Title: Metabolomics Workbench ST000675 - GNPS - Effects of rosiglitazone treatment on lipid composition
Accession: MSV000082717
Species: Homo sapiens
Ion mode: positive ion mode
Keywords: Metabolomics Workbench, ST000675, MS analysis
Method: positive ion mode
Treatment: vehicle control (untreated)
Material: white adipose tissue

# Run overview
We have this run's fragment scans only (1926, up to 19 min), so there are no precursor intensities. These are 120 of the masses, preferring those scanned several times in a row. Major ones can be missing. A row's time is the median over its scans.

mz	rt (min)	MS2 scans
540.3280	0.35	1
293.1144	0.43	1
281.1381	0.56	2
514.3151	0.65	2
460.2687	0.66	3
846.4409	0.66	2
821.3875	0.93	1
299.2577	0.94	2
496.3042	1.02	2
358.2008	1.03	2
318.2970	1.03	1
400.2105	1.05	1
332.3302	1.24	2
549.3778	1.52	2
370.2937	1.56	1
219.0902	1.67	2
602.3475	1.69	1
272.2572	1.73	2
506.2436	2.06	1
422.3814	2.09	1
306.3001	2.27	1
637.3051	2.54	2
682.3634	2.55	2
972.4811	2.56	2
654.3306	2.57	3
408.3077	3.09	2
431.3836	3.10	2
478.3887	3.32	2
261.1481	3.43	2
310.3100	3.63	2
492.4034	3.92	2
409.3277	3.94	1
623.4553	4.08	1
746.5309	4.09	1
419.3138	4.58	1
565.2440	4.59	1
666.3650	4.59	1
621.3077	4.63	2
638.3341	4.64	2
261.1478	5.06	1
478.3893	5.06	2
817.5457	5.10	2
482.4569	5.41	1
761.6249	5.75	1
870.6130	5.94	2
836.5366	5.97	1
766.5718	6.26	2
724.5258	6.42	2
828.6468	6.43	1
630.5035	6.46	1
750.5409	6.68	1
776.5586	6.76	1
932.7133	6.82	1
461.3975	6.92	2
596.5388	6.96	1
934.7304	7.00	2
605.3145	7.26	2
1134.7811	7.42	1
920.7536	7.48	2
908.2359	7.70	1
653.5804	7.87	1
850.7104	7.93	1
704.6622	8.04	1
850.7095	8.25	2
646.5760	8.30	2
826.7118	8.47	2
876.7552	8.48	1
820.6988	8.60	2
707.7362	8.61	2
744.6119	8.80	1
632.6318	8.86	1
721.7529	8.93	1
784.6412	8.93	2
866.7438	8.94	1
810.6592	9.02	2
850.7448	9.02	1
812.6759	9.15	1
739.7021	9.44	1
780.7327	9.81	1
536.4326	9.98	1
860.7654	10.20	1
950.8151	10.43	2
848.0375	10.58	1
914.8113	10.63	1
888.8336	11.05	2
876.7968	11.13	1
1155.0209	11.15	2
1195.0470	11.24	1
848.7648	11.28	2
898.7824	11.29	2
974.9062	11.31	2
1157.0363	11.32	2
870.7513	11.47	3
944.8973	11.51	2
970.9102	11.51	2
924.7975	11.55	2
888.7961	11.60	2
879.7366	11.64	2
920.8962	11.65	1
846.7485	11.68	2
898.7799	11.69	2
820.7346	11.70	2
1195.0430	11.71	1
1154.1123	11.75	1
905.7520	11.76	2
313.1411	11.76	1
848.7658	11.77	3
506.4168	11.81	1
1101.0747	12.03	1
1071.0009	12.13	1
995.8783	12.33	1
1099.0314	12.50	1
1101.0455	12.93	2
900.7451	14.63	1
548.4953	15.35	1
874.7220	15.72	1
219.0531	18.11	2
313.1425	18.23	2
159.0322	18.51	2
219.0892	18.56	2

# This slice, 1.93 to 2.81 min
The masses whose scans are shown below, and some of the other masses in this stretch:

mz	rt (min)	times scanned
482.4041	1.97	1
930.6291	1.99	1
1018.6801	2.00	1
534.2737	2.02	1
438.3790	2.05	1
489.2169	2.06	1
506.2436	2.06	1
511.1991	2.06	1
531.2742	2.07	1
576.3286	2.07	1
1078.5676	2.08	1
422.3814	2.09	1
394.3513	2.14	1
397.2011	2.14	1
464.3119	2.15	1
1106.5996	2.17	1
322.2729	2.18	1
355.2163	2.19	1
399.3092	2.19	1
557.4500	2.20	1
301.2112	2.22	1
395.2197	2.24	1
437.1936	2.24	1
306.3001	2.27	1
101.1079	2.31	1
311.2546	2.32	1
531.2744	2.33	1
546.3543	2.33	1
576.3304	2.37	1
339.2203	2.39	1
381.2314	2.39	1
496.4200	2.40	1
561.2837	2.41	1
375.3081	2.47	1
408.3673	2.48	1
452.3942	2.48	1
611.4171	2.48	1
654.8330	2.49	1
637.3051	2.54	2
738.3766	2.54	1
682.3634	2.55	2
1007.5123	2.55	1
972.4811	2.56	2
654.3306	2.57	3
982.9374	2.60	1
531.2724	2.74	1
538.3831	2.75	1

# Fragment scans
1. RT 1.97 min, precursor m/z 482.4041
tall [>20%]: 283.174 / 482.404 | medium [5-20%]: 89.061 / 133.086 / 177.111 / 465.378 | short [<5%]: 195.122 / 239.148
C25H56NO7+; most likely C25H52O7 as [M+NH4]+. No structure assigned. (p = 0.94). Likely class: Organooxygen compounds.
Possible structures for C25H52O7 [M+NH4]+ (probability):
- 0.22 CCCCCCCCCCCCCOCCOCCOCCOCCOCCOCCO
- 0.10 CCCCCCCCCCCC(C)OCCOCCOCCOCCOCCOCCO (in silico)
- 0.68 not listed
Peak formulas, by exact mass:
- 283.174: C12H27O7+
- 465.378: C25H53O7+
- 482.404: precursor

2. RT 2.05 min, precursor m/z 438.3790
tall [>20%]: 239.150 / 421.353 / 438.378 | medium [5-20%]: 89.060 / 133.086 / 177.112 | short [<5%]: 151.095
C23H52NO6+; most likely C23H48O6 as [M+NH4]+. No structure assigned. (p = 0.98). Likely class: Organooxygen compounds.
Possible structures for C23H48O6 [M+NH4]+ (probability):
- 0.20 2-[2-[2-[2-(2-tridecoxyethoxy)ethoxy]ethoxy]ethoxy]ethanol, CCCCCCCCCCCCCOCCOCCOCCOCCOCCO
- 0.08 CCCCCCCCCCCC(C)OCCOCCOCCOCCOCCO (in silico)
- 0.03 CC(C)CC(C)CCCC(C)CCOCCOCCOCCOCCOCCO
- 0.69 not listed
Peak formulas, by exact mass:
- 239.150: C10H23O6+
- 421.353: C23H49O6+
- 438.378: precursor

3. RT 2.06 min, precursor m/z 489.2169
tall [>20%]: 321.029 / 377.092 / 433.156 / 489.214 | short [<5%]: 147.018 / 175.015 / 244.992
Tentative composition C23H39O7P2+. Another ion of the same compound would help confirm this. (p = 0.66).
Peak formulas, by exact mass:
- 175.015: C6H8O4P+
- 321.029: C11H15O7P2+
- 377.092: C15H23O7P2+
- 433.156: C19H31O7P2+
- 489.214: precursor

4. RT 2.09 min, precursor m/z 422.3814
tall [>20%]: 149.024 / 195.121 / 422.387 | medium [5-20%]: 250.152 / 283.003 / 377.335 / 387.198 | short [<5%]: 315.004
Tentative composition C23H52NO5+. A better scan would help confirm this.

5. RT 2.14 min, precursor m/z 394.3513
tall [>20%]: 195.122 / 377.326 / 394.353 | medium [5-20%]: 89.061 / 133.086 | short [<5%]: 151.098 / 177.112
C21H48NO5+; most likely C21H44O5 as [M+NH4]+. No structure assigned. (p = 0.95). Likely class: Organooxygen compounds.
Possible structures for C21H44O5 [M+NH4]+ (probability):
- 0.26 2-[2-[2-(2-tridecoxyethoxy)ethoxy]ethoxy]ethanol, CCCCCCCCCCCCCOCCOCCOCCOCCO
- 0.03 2-[2-[2-[2-(11-methyldodecoxy)ethoxy]ethoxy]ethoxy]ethanol, CC(C)CCCCCCCCCCOCCOCCOCCOCCO
- 0.71 not listed
Peak formulas, by exact mass:
- 195.122: C8H19O5+
- 377.326: C21H45O5+
- 394.353: precursor

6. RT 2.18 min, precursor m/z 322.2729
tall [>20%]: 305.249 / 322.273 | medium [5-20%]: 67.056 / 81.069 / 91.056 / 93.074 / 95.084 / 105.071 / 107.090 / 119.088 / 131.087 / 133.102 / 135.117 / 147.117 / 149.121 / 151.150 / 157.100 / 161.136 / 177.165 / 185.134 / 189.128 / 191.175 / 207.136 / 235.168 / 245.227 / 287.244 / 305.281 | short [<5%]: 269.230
The ion is C20H36NO2+. (p = 0.99).
Peak formulas, by exact mass:
- 81.069: C6H9+
- 105.071: C8H9+
- 131.087: C10H11+
- 135.117: C10H15+
- 147.117: C11H15+
- 177.165: C13H21+
- 235.168: C15H23O2+
- 245.227: C18H29+
- 305.249: C20H33O2+
- 322.273: precursor

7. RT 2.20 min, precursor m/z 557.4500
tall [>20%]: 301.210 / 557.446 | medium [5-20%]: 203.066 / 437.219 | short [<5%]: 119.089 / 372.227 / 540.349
Formula candidates: C31H61N2O6+ 0.13.

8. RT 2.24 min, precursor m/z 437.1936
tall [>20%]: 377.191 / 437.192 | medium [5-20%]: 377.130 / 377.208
Tentative composition C24H30NaO6+. A better scan would help confirm this.

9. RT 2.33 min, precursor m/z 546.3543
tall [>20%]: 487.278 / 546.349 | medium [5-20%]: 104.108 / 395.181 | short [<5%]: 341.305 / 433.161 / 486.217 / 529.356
A weak lead: LPC 18:0, C26H54NO7P, [M+Na]+. (p = 0.68).
Peak formulas, by exact mass:
- 104.108: C5H14NO+
- 341.305: C21H41O3+
- 487.278: C23H45NaO7P+
- 546.349: precursor

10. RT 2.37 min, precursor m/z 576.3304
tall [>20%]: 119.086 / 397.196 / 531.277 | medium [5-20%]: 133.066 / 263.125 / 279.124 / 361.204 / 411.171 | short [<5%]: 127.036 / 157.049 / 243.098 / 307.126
Mass differences fit C2H7N to 531.277. Fragments with one fitting formula: 119.086 C9H11+.

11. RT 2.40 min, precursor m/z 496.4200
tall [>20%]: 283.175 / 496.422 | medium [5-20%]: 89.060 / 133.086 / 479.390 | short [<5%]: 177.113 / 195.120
C26H58NO7+; most likely C26H54O7 as [M+NH4]+. No structure assigned. (p = 0.99). Likely class: Organooxygen compounds.
Peak formulas, by exact mass:
- 283.175: C12H27O7+
- 496.422: precursor

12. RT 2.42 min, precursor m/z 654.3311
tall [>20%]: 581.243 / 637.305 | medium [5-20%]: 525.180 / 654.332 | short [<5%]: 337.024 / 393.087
Tentative composition C33H54NO8P2+. (p = 0.51).
Possible structures for C33H50O8P2 [M+NH4]+ (probability):
- 0.38 CC(C)(C)c1ccc(OP2(=O)OCC3(CO2)COP(=O)(Oc2ccc(C(C)(C)C)cc2C(C)(C)C)OC3)c(C(C)(C)C)c1
- 0.62 not listed
Peak formulas, by exact mass:
- 525.180: C25H35O8P2+
- 581.243: C29H43O8P2+
- 637.305: C33H51O8P2+
- 654.332: precursor

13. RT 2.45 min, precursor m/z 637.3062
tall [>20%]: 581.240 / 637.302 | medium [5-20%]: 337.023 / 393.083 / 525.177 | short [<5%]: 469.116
Tentative composition C33H51O8P2+. Another ion of the same compound would help confirm this. (p = 0.62).
Peak formulas, by exact mass:
- 393.083: C15H23O8P2+
- 469.116: C21H27O8P2+
- 525.177: C25H35O8P2+
- 581.240: C29H43O8P2+
- 637.302: precursor

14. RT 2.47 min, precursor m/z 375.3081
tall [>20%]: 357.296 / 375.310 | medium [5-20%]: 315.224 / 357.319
The ion is C21H43O5+. A better scan would help confirm this.

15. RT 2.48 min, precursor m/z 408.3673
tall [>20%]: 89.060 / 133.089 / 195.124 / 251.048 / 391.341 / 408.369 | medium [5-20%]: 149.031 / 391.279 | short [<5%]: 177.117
C22H50NO5+; most likely C22H46O5 as [M+NH4]+. No structure assigned. (p = 0.95). Likely class: Organooxygen compounds.
Possible structures for C22H46O5 [M+NH4]+ (probability):
- 0.50 2-[2-[2-(2-tetradecoxyethoxy)ethoxy]ethoxy]ethanol, CCCCCCCCCCCCCCOCCOCCOCCOCCO
- 0.50 not listed
Peak formulas, by exact mass:
- 195.124: C8H19O5+
- 391.341: C22H47O5+
- 408.369: precursor

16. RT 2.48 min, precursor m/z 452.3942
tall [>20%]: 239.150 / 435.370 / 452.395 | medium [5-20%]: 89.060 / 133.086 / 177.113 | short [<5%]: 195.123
C24H54NO6+; most likely C24H50O6 as [M+NH4]+. No structure assigned. (p = 0.98). Likely class: Organooxygen compounds.
Possible structures for C24H50O6 [M+NH4]+ (probability):
- 0.43 CCCCCCCCCCCCCCOCCOCCOCCOCCOCCO
- 0.05 CCCCCCCCCCCCC(C)OCCOCCOCCOCCOCCO (in silico)
- 0.52 not listed
Peak formulas, by exact mass:
- 239.150: C10H23O6+
- 435.370: C24H51O6+
- 452.395: precursor

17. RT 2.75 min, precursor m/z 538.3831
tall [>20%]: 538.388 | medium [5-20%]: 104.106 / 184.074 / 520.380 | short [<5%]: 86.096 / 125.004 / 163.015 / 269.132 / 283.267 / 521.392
LPC 19:0, C27H56NO7P, [M+H]+; lysophosphatidylcholine by its class-specific fragments.
Peak formulas, by exact mass:
- 86.096: C5H12N+
- 104.106: C5H14NO+
- 163.015: C5H8O4P+
- 184.074: C5H15NO4P+
- 520.380: C27H55NO6P+
- 538.388: precursor

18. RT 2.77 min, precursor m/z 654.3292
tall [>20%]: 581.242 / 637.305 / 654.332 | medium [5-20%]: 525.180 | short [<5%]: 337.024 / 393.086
Tentative composition C33H54NO8P2+. (p = 0.51).
Possible structures for C33H50O8P2 [M+NH4]+ (probability):
- 0.38 CC(C)(C)c1ccc(OP2(=O)OCC3(CO2)COP(=O)(Oc2ccc(C(C)(C)C)cc2C(C)(C)C)OC3)c(C(C)(C)C)c1
- 0.62 not listed
Peak formulas, by exact mass:
- 525.180: C25H35O8P2+
- 581.242: C29H43O8P2+
- 637.305: C33H51O8P2+
- 654.332: precursor

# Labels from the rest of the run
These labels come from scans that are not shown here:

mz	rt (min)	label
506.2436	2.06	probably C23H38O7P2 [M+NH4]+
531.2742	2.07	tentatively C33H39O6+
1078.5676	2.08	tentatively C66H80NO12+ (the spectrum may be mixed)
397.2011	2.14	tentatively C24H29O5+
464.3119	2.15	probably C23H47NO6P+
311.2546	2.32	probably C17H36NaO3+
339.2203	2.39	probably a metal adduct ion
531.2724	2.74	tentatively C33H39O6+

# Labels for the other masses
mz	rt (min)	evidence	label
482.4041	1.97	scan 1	probably C25H52O7 [M+NH4]+, in a PEG-type series, so probably a contaminant
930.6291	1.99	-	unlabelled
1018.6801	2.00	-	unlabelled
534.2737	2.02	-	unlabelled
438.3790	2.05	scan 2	probably C23H48O6 [M+NH4]+, in a PEG-type series, so probably a contaminant
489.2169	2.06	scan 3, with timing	probably [M+H]+ of the molecule that gives 506.2436 (C23H38O7P2)
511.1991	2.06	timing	probably [M+Na]+ of the molecule that gives 506.2436 (C23H38O7P2)
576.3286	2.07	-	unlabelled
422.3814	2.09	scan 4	tentatively C23H52NO5+
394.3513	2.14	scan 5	probably C21H44O5 [M+NH4]+, in a PEG-type series, so probably a contaminant
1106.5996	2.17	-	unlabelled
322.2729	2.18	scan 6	C20H36NO2+
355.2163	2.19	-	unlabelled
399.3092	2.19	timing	probably [M+Na]+ of the molecule that gives 394.3513 (C21H44O5), in a PEG-type series, so probably a contaminant
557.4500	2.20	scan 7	unlabelled
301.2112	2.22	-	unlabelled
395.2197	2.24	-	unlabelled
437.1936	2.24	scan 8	tentatively C24H30NaO6+
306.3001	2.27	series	probably a PEG-type polymer or detergent, one of a series with steps of C2H4O
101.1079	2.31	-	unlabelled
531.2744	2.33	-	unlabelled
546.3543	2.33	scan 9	tentatively LPC 18:0, C26H54NO7P [M+Na]+
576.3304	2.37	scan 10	unlabelled
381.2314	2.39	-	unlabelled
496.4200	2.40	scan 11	probably C26H54O7 [M+NH4]+, in a PEG-type series, so probably a contaminant
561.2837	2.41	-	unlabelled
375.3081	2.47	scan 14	probably C21H43O5+
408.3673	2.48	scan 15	probably C22H46O5 [M+NH4]+, in a PEG-type series, so probably a contaminant
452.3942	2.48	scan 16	probably C24H50O6 [M+NH4]+, in a PEG-type series, so probably a contaminant
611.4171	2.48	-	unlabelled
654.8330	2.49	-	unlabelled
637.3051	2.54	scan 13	tentatively C33H51O8P2+
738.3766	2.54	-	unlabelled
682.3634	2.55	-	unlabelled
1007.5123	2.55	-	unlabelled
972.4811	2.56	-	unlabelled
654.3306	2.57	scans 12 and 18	tentatively C33H54NO8P2+
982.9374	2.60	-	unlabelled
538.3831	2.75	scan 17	LPC 19:0, C27H56NO7P [M+H]+

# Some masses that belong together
- At 2.06 min, 3 masses probably come from one molecule, C23H38O7P2: 506.2436 [M+NH4]+, 489.2169 [M+H]+ and 511.1991 [M+Na]+.
- At 2.14 min, 2 masses probably come from one molecule, C21H44O5, in a PEG-type series, so probably a contaminant: 394.3513 [M+NH4]+ and 399.3092 [M+Na]+.